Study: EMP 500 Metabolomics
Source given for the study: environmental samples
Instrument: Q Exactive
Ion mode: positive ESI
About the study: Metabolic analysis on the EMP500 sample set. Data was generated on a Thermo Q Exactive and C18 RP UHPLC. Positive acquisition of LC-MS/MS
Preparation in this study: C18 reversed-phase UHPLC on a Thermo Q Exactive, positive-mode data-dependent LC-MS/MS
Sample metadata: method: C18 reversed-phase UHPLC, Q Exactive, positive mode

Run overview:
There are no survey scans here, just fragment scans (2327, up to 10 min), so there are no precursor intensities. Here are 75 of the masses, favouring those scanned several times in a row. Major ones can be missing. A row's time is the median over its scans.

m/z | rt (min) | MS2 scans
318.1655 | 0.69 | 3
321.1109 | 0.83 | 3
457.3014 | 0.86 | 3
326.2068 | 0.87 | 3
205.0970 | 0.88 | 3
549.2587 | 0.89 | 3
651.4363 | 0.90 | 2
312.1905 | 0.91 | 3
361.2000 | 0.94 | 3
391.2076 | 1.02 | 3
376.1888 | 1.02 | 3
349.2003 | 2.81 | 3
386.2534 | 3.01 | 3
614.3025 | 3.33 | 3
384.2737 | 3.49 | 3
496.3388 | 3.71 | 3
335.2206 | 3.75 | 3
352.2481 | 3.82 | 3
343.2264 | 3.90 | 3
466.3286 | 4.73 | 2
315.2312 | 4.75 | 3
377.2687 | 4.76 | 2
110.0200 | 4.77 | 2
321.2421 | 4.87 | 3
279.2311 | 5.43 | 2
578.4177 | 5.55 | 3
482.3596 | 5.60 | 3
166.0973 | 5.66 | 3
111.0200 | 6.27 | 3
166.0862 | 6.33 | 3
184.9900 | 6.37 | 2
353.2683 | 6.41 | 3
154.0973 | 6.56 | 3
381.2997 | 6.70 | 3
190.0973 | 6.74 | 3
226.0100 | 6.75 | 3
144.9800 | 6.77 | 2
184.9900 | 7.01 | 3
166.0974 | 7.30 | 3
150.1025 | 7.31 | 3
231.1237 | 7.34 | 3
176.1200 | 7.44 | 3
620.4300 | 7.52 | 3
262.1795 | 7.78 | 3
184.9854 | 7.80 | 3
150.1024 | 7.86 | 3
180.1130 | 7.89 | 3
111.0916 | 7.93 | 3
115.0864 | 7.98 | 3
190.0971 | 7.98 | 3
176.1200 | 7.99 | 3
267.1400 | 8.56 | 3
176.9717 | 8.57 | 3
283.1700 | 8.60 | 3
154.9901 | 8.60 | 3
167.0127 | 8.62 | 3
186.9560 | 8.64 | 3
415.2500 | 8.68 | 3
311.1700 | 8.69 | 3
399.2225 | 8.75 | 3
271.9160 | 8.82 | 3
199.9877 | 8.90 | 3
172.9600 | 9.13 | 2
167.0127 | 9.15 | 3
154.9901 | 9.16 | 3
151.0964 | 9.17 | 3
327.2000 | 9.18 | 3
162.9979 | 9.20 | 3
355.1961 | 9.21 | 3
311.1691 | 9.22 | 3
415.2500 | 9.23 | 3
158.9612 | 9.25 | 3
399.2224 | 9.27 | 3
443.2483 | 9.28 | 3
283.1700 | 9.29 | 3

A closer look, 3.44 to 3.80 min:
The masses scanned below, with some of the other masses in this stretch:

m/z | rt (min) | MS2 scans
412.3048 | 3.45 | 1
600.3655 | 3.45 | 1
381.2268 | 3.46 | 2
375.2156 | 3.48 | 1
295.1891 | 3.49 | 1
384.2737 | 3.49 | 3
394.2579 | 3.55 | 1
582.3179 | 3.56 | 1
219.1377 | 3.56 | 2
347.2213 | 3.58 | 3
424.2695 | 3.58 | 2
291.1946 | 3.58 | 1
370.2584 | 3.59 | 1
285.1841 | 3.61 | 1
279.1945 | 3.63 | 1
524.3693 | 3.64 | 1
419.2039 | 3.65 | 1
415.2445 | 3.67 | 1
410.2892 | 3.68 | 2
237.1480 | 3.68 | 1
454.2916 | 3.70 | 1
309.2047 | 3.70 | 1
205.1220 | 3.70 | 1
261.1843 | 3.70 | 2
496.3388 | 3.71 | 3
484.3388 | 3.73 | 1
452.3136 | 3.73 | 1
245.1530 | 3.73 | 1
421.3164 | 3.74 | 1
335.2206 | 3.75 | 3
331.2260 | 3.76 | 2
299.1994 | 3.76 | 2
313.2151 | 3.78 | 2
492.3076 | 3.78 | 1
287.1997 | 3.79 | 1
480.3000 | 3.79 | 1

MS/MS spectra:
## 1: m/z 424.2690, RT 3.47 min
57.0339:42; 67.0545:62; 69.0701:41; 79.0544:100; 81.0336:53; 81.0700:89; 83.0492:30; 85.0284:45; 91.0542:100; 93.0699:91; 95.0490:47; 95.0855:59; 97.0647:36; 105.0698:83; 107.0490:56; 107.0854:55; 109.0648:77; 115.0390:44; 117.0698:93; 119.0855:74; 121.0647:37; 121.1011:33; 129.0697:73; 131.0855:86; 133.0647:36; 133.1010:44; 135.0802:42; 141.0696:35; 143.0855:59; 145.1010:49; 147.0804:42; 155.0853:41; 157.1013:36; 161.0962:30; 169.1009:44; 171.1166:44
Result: Likely formula C23H34O6 ([M+NH4]+, ion C23H38NO6+). Estimated probability 0.91.
Annotated peaks:
57.0339 C3H5O+
67.0545 C5H7+
69.0701 C5H9+
79.0544 C6H7+
81.0336 C5H5O+
81.0700 C6H9+
83.0492 C5H7O+
85.0284 C4H5O2+
91.0542 C7H7+
93.0699 C7H9+
95.0490 C6H7O+
95.0855 C7H11+
97.0647 C6H9O+
105.0698 C8H9+
107.0490 C7H7O+
107.0854 C8H11+
109.0648 C7H9O+
115.0390 C5H7O3+
117.0698 C9H9+
119.0855 C9H11+
121.0647 C8H9O+
121.1011 C9H13+
129.0697 C10H9+
131.0855 C10H11+
133.0647 C9H9O+
133.1010 C10H13+
135.0802 C9H11O+
141.0696 C11H9+
143.0855 C11H11+
145.1010 C11H13+
147.0804 C10H11O+
155.0853 C12H11+
157.1013 C12H13+
161.0962 C11H13O+
169.1009 C13H13+
171.1166 C13H15+

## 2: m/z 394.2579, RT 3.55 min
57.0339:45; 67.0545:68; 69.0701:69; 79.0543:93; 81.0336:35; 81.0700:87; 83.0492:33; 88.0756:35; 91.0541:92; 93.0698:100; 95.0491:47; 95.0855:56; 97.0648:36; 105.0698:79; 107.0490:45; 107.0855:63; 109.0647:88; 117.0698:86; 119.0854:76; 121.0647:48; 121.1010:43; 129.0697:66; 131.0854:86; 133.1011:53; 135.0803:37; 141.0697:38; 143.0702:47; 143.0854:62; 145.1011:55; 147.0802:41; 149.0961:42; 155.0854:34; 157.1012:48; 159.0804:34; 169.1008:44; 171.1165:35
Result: Ion formula C22H36NO5+; adduct and structure open. Estimated probability 1.00.
Annotated peaks:
57.0339 C3H5O+
67.0545 C5H7+
69.0701 C5H9+
79.0543 C6H7+
81.0336 C5H5O+
81.0700 C6H9+
83.0492 C5H7O+
91.0541 C7H7+
93.0698 C7H9+
95.0491 C6H7O+
95.0855 C7H11+
97.0648 C6H9O+
105.0698 C8H9+
107.0490 C7H7O+
107.0855 C8H11+
109.0647 C7H9O+
117.0698 C9H9+
119.0854 C9H11+
121.0647 C8H9O+
121.1010 C9H13+
129.0697 C10H9+
131.0854 C10H11+
133.1011 C10H13+
135.0803 C9H11O+
141.0697 C11H9+
143.0702 C7H11O3+
143.0854 C11H11+
145.1011 C11H13+
147.0802 C10H11O+
149.0961 C10H13O+
155.0854 C12H11+
157.1012 C12H13+
159.0804 C11H11O+
169.1008 C13H13+
171.1165 C13H15+

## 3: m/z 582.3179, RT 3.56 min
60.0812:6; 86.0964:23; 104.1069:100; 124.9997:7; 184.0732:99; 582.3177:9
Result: Tentative composition C28H50NNaO8P+. Another ion of the same compound would help confirm this. Estimated probability 0.78.
Annotated peaks:
60.0812 C3H10N+
86.0964 C5H12N+
104.1069 C5H14NO+
582.3177 C28H50NNaO8P+ (precursor)

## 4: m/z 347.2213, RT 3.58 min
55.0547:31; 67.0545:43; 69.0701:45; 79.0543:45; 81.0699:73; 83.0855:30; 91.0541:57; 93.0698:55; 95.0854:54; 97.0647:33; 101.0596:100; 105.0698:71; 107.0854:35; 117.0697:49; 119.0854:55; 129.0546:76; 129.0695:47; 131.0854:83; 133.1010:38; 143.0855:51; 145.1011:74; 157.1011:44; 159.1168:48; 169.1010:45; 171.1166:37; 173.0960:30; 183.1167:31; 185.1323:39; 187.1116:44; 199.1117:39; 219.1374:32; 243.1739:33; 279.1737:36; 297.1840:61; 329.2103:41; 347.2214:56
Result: Ion formula C21H31O4+; adduct and structure open. Estimated probability 1.00.
Annotated peaks:
55.0547 C4H7+
67.0545 C5H7+
69.0701 C5H9+
79.0543 C6H7+
81.0699 C6H9+
83.0855 C6H11+
91.0541 C7H7+
93.0698 C7H9+
95.0854 C7H11+
97.0647 C6H9O+
101.0596 C5H9O2+
105.0698 C8H9+
107.0854 C8H11+
117.0697 C9H9+
119.0854 C9H11+
129.0546 C6H9O3+
129.0695 C10H9+
131.0854 C10H11+
133.1010 C10H13+
143.0855 C11H11+
145.1011 C11H13+
157.1011 C12H13+
159.1168 C12H15+
169.1010 C13H13+
171.1166 C13H15+
173.0960 C12H13O+
183.1167 C14H15+
185.1323 C14H17+
187.1116 C13H15O+
199.1117 C14H15O+
219.1374 C14H19O2+
243.1739 C17H23O+
279.1737 C20H23O+
297.1840 C20H25O2+
329.2103 C21H29O3+
347.2214 C21H31O4+ (precursor)

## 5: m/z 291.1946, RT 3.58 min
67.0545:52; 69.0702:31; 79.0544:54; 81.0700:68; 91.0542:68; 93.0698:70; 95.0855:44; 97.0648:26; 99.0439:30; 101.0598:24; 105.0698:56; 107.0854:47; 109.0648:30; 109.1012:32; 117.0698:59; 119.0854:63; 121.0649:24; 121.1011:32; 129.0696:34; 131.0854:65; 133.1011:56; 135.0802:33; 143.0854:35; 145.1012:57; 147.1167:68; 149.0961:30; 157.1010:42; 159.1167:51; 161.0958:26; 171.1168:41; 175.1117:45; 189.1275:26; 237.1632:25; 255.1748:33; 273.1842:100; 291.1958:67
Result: Ion formula C18H27O3+; adduct and structure open. Estimated probability 1.00.
Annotated peaks:
67.0545 C5H7+
69.0702 C5H9+
79.0544 C6H7+
81.0700 C6H9+
91.0542 C7H7+
93.0698 C7H9+
95.0855 C7H11+
97.0648 C6H9O+
99.0439 C5H7O2+
101.0598 C5H9O2+
105.0698 C8H9+
107.0854 C8H11+
109.0648 C7H9O+
109.1012 C8H13+
117.0698 C9H9+
119.0854 C9H11+
121.0649 C8H9O+
121.1011 C9H13+
129.0696 C10H9+
131.0854 C10H11+
133.1011 C10H13+
135.0802 C9H11O+
143.0854 C11H11+
145.1012 C11H13+
147.1167 C11H15+
149.0961 C10H13O+
157.1010 C12H13+
159.1167 C12H15+
161.0958 C11H13O+
171.1168 C13H15+
175.1117 C12H15O+
189.1275 C13H17O+
237.1632 C18H21+
255.1748 C18H23O+
273.1842 C18H25O2+
291.1958 C18H27O3+ (precursor)

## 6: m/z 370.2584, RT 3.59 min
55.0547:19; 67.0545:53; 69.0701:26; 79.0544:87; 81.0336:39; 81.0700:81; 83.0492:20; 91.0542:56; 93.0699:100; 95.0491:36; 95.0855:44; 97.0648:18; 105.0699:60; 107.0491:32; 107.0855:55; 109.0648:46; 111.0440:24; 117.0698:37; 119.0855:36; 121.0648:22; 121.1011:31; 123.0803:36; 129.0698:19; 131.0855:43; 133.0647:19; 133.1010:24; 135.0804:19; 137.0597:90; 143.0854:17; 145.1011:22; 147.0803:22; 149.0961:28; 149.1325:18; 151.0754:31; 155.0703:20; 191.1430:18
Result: Level 3: related to the [M+NH4]+ ion of 14-hydroxy-14-(hydroxymethyl)-5,9-dimethyltetracyclo[11.2.1.0,.0,]hexadecane-5-carboxylic acid, CC1(C(=O)O)CCCC2(C)C3CCC4CC3(CCC12)CC4(O)CO, with +O (+15.9949 Da). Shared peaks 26, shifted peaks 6. So [M+NH4]+ of C20H32O5. The scaffold is a hypothesis.
Annotated peaks:
55.0547 C4H7+
67.0545 C5H7+
69.0701 C5H9+
79.0544 C6H7+
81.0700 C6H9+
83.0492 C5H7O+
91.0542 C7H7+
93.0699 C7H9+
95.0491 C6H7O+
95.0855 C7H11+
97.0648 C6H9O+
105.0699 C8H9+
107.0491 C7H7O+
107.0855 C8H11+
109.0648 C7H9O+
111.0440 C6H7O2+
117.0698 C9H9+
119.0855 C9H11+
121.0648 C8H9O+
121.1011 C9H13+
123.0803 C8H11O+
129.0698 C10H9+
131.0855 C10H11+
133.0647 C9H9O+
133.1010 C10H13+
135.0804 C9H11O+
137.0597 C8H9O2+
143.0854 C11H11+
145.1011 C11H13+
147.0803 C10H11O+
149.0961 C10H13O+
151.0754 C9H11O2+

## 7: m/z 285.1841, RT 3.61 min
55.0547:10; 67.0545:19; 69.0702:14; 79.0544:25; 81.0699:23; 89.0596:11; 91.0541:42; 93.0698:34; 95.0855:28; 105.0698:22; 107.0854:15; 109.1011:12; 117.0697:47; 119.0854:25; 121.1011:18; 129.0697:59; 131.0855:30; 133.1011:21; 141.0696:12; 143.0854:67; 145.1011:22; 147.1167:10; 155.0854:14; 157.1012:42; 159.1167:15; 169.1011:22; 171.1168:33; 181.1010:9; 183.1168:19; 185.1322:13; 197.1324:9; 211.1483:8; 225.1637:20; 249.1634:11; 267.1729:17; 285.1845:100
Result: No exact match. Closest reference: FA 20:5;O ([M+H-H2O]+ 301.2162), shifted by -16.0313 (-CH4). 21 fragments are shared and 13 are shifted. That gives C19H25O2+. The link is tentative.
Annotated peaks:
55.0547 C4H7+
67.0545 C5H7+
69.0702 C5H9+
79.0544 C6H7+
81.0699 C6H9+
91.0541 C7H7+
93.0698 C7H9+
95.0855 C7H11+
105.0698 C8H9+
107.0854 C8H11+
109.1011 C8H13+
117.0697 C9H9+
119.0854 C9H11+
121.1011 C9H13+
129.0697 C10H9+
131.0855 C10H11+
133.1011 C10H13+
141.0696 C11H9+
143.0854 C11H11+
145.1011 C11H13+
147.1167 C11H15+
155.0854 C12H11+
157.1012 C12H13+
159.1167 C12H15+
169.1011 C13H13+
171.1168 C13H15+
181.1010 C14H13+
183.1168 C14H15+
185.1322 C14H17+
225.1637 C17H21+
249.1634 C19H21+
267.1729 C19H23O+
285.1845 C19H25O2+ (precursor)

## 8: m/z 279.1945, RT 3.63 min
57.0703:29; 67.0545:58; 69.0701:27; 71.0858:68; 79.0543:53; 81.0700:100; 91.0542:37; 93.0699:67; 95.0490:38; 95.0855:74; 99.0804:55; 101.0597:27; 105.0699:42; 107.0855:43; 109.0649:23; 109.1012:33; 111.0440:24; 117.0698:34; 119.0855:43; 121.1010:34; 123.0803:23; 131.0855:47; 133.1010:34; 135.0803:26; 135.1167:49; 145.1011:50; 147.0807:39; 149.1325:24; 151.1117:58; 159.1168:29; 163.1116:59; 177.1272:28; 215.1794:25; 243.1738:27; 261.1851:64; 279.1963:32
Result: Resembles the [M+H]+ spectrum of FA 18:3;O (m/z 295.2268); the precursor differs by -CH4. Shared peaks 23, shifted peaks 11. Likely C17H26O3, observed as [M+H]+. The link is tentative.
Annotated peaks:
57.0703 C4H9+
67.0545 C5H7+
69.0701 C5H9+
71.0858 C5H11+
79.0543 C6H7+
81.0700 C6H9+
91.0542 C7H7+
93.0699 C7H9+
95.0490 C6H7O+
95.0855 C7H11+
99.0804 C6H11O+
105.0699 C8H9+
107.0855 C8H11+
109.0649 C7H9O+
109.1012 C8H13+
117.0698 C9H9+
119.0855 C9H11+
121.1010 C9H13+
123.0803 C8H11O+
131.0855 C10H11+
133.1010 C10H13+
135.0803 C9H11O+
135.1167 C10H15+
145.1011 C11H13+
147.0807 C10H11O+
149.1325 C11H17+
151.1117 C10H15O+
159.1168 C12H15+
163.1116 C11H15O+
261.1851 C17H25O2+
279.1963 C17H27O3+ (precursor)

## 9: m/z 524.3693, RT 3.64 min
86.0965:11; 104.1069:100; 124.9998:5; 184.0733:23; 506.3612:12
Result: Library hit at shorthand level: LPC 18:0 | C26H54NO7P | [M+H]+. The spectrum gives chain length, not branching or attachment site. Belongs to lysophosphatidylcholine.
Annotated peaks:
86.0965 C5H12N+
104.1069 C5H14NO+
124.9998 C2H6O4P+
184.0733 C5H15NO4P+
506.3612 C26H53NO6P+

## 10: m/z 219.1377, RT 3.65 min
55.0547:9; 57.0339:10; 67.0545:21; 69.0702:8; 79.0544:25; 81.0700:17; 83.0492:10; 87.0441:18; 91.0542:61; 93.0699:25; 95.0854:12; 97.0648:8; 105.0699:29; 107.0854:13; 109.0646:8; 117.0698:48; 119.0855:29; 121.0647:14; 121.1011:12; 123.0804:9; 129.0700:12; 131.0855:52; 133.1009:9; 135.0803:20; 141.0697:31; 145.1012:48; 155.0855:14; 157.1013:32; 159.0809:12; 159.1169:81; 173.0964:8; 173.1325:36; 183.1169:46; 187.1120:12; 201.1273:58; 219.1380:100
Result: Ion formula C14H19O2+; adduct and structure open. Estimated probability 1.00.
Annotated peaks:
55.0547 C4H7+
57.0339 C3H5O+
67.0545 C5H7+
69.0702 C5H9+
79.0544 C6H7+
81.0700 C6H9+
83.0492 C5H7O+
87.0441 C4H7O2+
91.0542 C7H7+
93.0699 C7H9+
95.0854 C7H11+
97.0648 C6H9O+
105.0699 C8H9+
107.0854 C8H11+
109.0646 C7H9O+
117.0698 C9H9+
119.0855 C9H11+
121.0647 C8H9O+
121.1011 C9H13+
123.0804 C8H11O+
129.0700 C10H9+
131.0855 C10H11+
133.1009 C10H13+
135.0803 C9H11O+
141.0697 C11H9+
145.1012 C11H13+
155.0855 C12H11+
157.1013 C12H13+
159.0809 C11H11O+
159.1169 C12H15+
173.0964 C12H13O+
173.1325 C13H17+
183.1169 C14H15+
187.1120 C13H15O+
201.1273 C14H17O+
219.1380 C14H19O2+ (precursor)

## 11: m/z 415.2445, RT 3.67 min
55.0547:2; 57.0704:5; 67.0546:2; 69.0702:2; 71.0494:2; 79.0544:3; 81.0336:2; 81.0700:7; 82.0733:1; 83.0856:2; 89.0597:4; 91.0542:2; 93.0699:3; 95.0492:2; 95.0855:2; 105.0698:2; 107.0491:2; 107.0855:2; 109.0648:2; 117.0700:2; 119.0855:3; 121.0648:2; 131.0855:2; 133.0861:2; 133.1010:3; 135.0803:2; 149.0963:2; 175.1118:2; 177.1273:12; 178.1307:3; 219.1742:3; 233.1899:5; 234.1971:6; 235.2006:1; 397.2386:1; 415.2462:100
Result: Tentative composition C23H36NaO5+. Estimated probability 0.90.
Annotated peaks:
55.0547 C4H7+
57.0704 C4H9+
67.0546 C5H7+
69.0702 C5H9+
71.0494 C4H7O+
79.0544 C6H7+
81.0336 C5H5O+
81.0700 C6H9+
83.0856 C6H11+
91.0542 C7H7+
93.0699 C7H9+
95.0492 C6H7O+
95.0855 C7H11+
105.0698 C8H9+
107.0491 C7H7O+
107.0855 C8H11+
109.0648 C7H9O+
117.0700 C9H9+
119.0855 C9H11+
121.0648 C8H9O+
131.0855 C10H11+
133.1010 C10H13+
135.0803 C9H11O+
149.0963 C10H13O+
175.1118 C12H15O+
177.1273 C12H17O+
219.1742 C15H23O+
233.1899 C16H25O+
234.1971 C16H26O+•
415.2462 C23H36NaO5+ (precursor)

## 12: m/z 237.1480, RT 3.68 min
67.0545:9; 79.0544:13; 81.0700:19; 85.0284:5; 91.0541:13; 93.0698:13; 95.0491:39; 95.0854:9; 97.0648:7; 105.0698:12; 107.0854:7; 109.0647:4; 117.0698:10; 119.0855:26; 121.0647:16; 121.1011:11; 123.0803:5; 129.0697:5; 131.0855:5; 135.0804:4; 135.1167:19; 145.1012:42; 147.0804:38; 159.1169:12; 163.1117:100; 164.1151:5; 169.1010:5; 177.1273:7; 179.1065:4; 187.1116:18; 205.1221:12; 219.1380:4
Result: Ion formula C14H21O3+; adduct and structure open. Estimated probability 1.00.
Annotated peaks:
67.0545 C5H7+
79.0544 C6H7+
81.0700 C6H9+
85.0284 C4H5O2+
91.0541 C7H7+
93.0698 C7H9+
95.0491 C6H7O+
95.0854 C7H11+
97.0648 C6H9O+
105.0698 C8H9+
107.0854 C8H11+
109.0647 C7H9O+
117.0698 C9H9+
119.0855 C9H11+
121.0647 C8H9O+
121.1011 C9H13+
123.0803 C8H11O+
129.0697 C10H9+
131.0855 C10H11+
135.0804 C9H11O+
135.1167 C10H15+
145.1012 C11H13+
147.0804 C10H11O+
159.1169 C12H15+
163.1117 C11H15O+
169.1010 C13H13+
177.1273 C12H17O+
179.1065 C11H15O2+
187.1116 C13H15O+
205.1221 C13H17O2+
219.1380 C14H19O2+

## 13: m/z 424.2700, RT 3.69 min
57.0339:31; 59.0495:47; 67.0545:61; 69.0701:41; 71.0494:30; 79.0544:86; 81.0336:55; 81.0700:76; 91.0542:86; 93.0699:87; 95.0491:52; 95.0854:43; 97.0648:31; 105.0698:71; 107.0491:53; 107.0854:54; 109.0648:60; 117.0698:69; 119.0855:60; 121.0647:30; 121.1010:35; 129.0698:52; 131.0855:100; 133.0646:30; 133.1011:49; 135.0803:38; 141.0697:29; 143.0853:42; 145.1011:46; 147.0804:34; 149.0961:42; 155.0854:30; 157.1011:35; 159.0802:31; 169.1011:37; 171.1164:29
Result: Likely formula C23H34O6 ([M+NH4]+, ion C23H38NO6+). Estimated probability 0.91.
Annotated peaks:
57.0339 C3H5O+
59.0495 C3H7O+
67.0545 C5H7+
69.0701 C5H9+
71.0494 C4H7O+
79.0544 C6H7+
81.0336 C5H5O+
81.0700 C6H9+
91.0542 C7H7+
93.0699 C7H9+
95.0491 C6H7O+
95.0854 C7H11+
97.0648 C6H9O+
105.0698 C8H9+
107.0491 C7H7O+
107.0854 C8H11+
109.0648 C7H9O+
117.0698 C9H9+
119.0855 C9H11+
121.0647 C8H9O+
121.1010 C9H13+
129.0698 C10H9+
131.0855 C10H11+
133.0646 C9H9O+
133.1011 C10H13+
135.0803 C9H11O+
141.0697 C11H9+
143.0853 C11H11+
145.1011 C11H13+
147.0804 C10H11O+
149.0961 C10H13O+
155.0854 C12H11+
157.1011 C12H13+
159.0802 C11H11O+
169.1011 C13H13+
171.1164 C13H15+

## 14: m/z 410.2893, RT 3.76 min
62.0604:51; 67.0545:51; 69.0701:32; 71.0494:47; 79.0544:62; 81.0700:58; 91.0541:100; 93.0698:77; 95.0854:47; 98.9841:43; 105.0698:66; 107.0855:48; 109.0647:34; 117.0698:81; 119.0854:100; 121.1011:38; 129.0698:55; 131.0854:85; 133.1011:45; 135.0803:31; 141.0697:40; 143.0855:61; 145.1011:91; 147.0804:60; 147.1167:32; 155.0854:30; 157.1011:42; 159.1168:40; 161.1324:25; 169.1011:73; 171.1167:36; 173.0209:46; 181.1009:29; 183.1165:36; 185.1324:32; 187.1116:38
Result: Ion formula C23H40NO5+; adduct and structure open. Estimated probability 1.00.
Annotated peaks:
67.0545 C5H7+
69.0701 C5H9+
71.0494 C4H7O+
79.0544 C6H7+
81.0700 C6H9+
91.0541 C7H7+
93.0698 C7H9+
95.0854 C7H11+
105.0698 C8H9+
107.0855 C8H11+
109.0647 C7H9O+
117.0698 C9H9+
119.0854 C9H11+
121.1011 C9H13+
129.0698 C10H9+
131.0854 C10H11+
133.1011 C10H13+
135.0803 C9H11O+
141.0697 C11H9+
143.0855 C11H11+
145.1011 C11H13+
147.0804 C10H11O+
147.1167 C11H15+
155.0854 C12H11+
157.1011 C12H13+
159.1168 C12H15+
161.1324 C12H17+
169.1011 C13H13+
171.1167 C13H15+
181.1009 C14H13+
183.1165 C14H15+
185.1324 C14H17+
187.1116 C13H15O+

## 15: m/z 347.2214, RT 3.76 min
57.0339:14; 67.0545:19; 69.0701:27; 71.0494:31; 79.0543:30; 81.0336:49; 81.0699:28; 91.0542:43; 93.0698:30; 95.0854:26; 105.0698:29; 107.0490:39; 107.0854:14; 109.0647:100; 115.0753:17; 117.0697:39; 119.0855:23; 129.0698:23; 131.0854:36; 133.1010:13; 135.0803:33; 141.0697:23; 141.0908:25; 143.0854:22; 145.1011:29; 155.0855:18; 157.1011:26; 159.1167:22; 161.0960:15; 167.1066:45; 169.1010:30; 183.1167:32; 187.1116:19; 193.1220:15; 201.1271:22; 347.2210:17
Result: Ion formula C21H31O4+; adduct and structure open. Estimated probability 1.00.
Annotated peaks:
57.0339 C3H5O+
67.0545 C5H7+
69.0701 C5H9+
71.0494 C4H7O+
79.0543 C6H7+
81.0336 C5H5O+
81.0699 C6H9+
91.0542 C7H7+
93.0698 C7H9+
95.0854 C7H11+
105.0698 C8H9+
107.0490 C7H7O+
107.0854 C8H11+
109.0647 C7H9O+
115.0753 C6H11O2+
117.0697 C9H9+
119.0855 C9H11+
129.0698 C10H9+
131.0854 C10H11+
133.1010 C10H13+
135.0803 C9H11O+
141.0697 C11H9+
141.0908 C8H13O2+
143.0854 C11H11+
145.1011 C11H13+
155.0855 C12H11+
157.1011 C12H13+
159.1167 C12H15+
161.0960 C11H13O+
167.1066 C10H15O2+
169.1010 C13H13+
183.1167 C14H15+
187.1116 C13H15O+
193.1220 C12H17O2+
201.1271 C14H17O+
347.2210 C21H31O4+ (precursor)

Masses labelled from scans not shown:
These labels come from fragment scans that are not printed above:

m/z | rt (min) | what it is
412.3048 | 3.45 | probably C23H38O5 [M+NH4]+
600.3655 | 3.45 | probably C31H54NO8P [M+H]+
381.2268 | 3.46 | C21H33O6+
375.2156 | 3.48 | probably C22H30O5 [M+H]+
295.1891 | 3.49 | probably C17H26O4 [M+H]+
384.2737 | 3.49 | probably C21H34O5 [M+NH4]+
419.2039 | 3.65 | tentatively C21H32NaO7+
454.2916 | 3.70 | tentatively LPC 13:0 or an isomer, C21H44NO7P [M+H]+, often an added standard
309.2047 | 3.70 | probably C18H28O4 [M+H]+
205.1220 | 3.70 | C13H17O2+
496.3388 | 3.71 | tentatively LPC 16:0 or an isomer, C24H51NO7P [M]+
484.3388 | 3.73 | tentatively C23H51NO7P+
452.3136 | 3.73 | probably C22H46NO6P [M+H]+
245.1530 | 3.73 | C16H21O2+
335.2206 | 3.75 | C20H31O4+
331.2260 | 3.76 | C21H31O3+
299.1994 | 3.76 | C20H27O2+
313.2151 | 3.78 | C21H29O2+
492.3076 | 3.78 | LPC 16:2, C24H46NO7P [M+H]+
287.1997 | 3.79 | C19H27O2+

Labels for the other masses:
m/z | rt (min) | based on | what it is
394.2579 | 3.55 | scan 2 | C22H36NO5+
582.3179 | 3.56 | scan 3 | tentatively C28H50NNaO8P+
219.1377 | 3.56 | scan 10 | C14H19O2+
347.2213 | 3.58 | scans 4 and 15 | C21H31O4+
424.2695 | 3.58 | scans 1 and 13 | probably C23H34O6 [M+NH4]+
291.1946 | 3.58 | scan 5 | C18H27O3+
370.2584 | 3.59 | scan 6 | probably C20H32O5 [M+NH4]+
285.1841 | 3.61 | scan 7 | C19H25O2+
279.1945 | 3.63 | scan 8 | probably C17H26O3 [M+H]+
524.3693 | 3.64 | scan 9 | putatively LPC 18:0, C26H54NO7P [M+H]+
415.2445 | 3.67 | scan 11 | tentatively C23H36NaO5+
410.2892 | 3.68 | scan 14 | C23H40NO5+
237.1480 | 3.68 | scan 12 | C14H21O3+
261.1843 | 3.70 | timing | probably [M+H-H2O]+ of the molecule that gives 279.1945 (C17H26O3)
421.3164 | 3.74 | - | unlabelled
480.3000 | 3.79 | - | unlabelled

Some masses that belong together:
- At 3.63 min, 2 masses probably come from one molecule, C17H26O3: 279.1945 [M+H]+ and 261.1843 [M+H-H2O]+.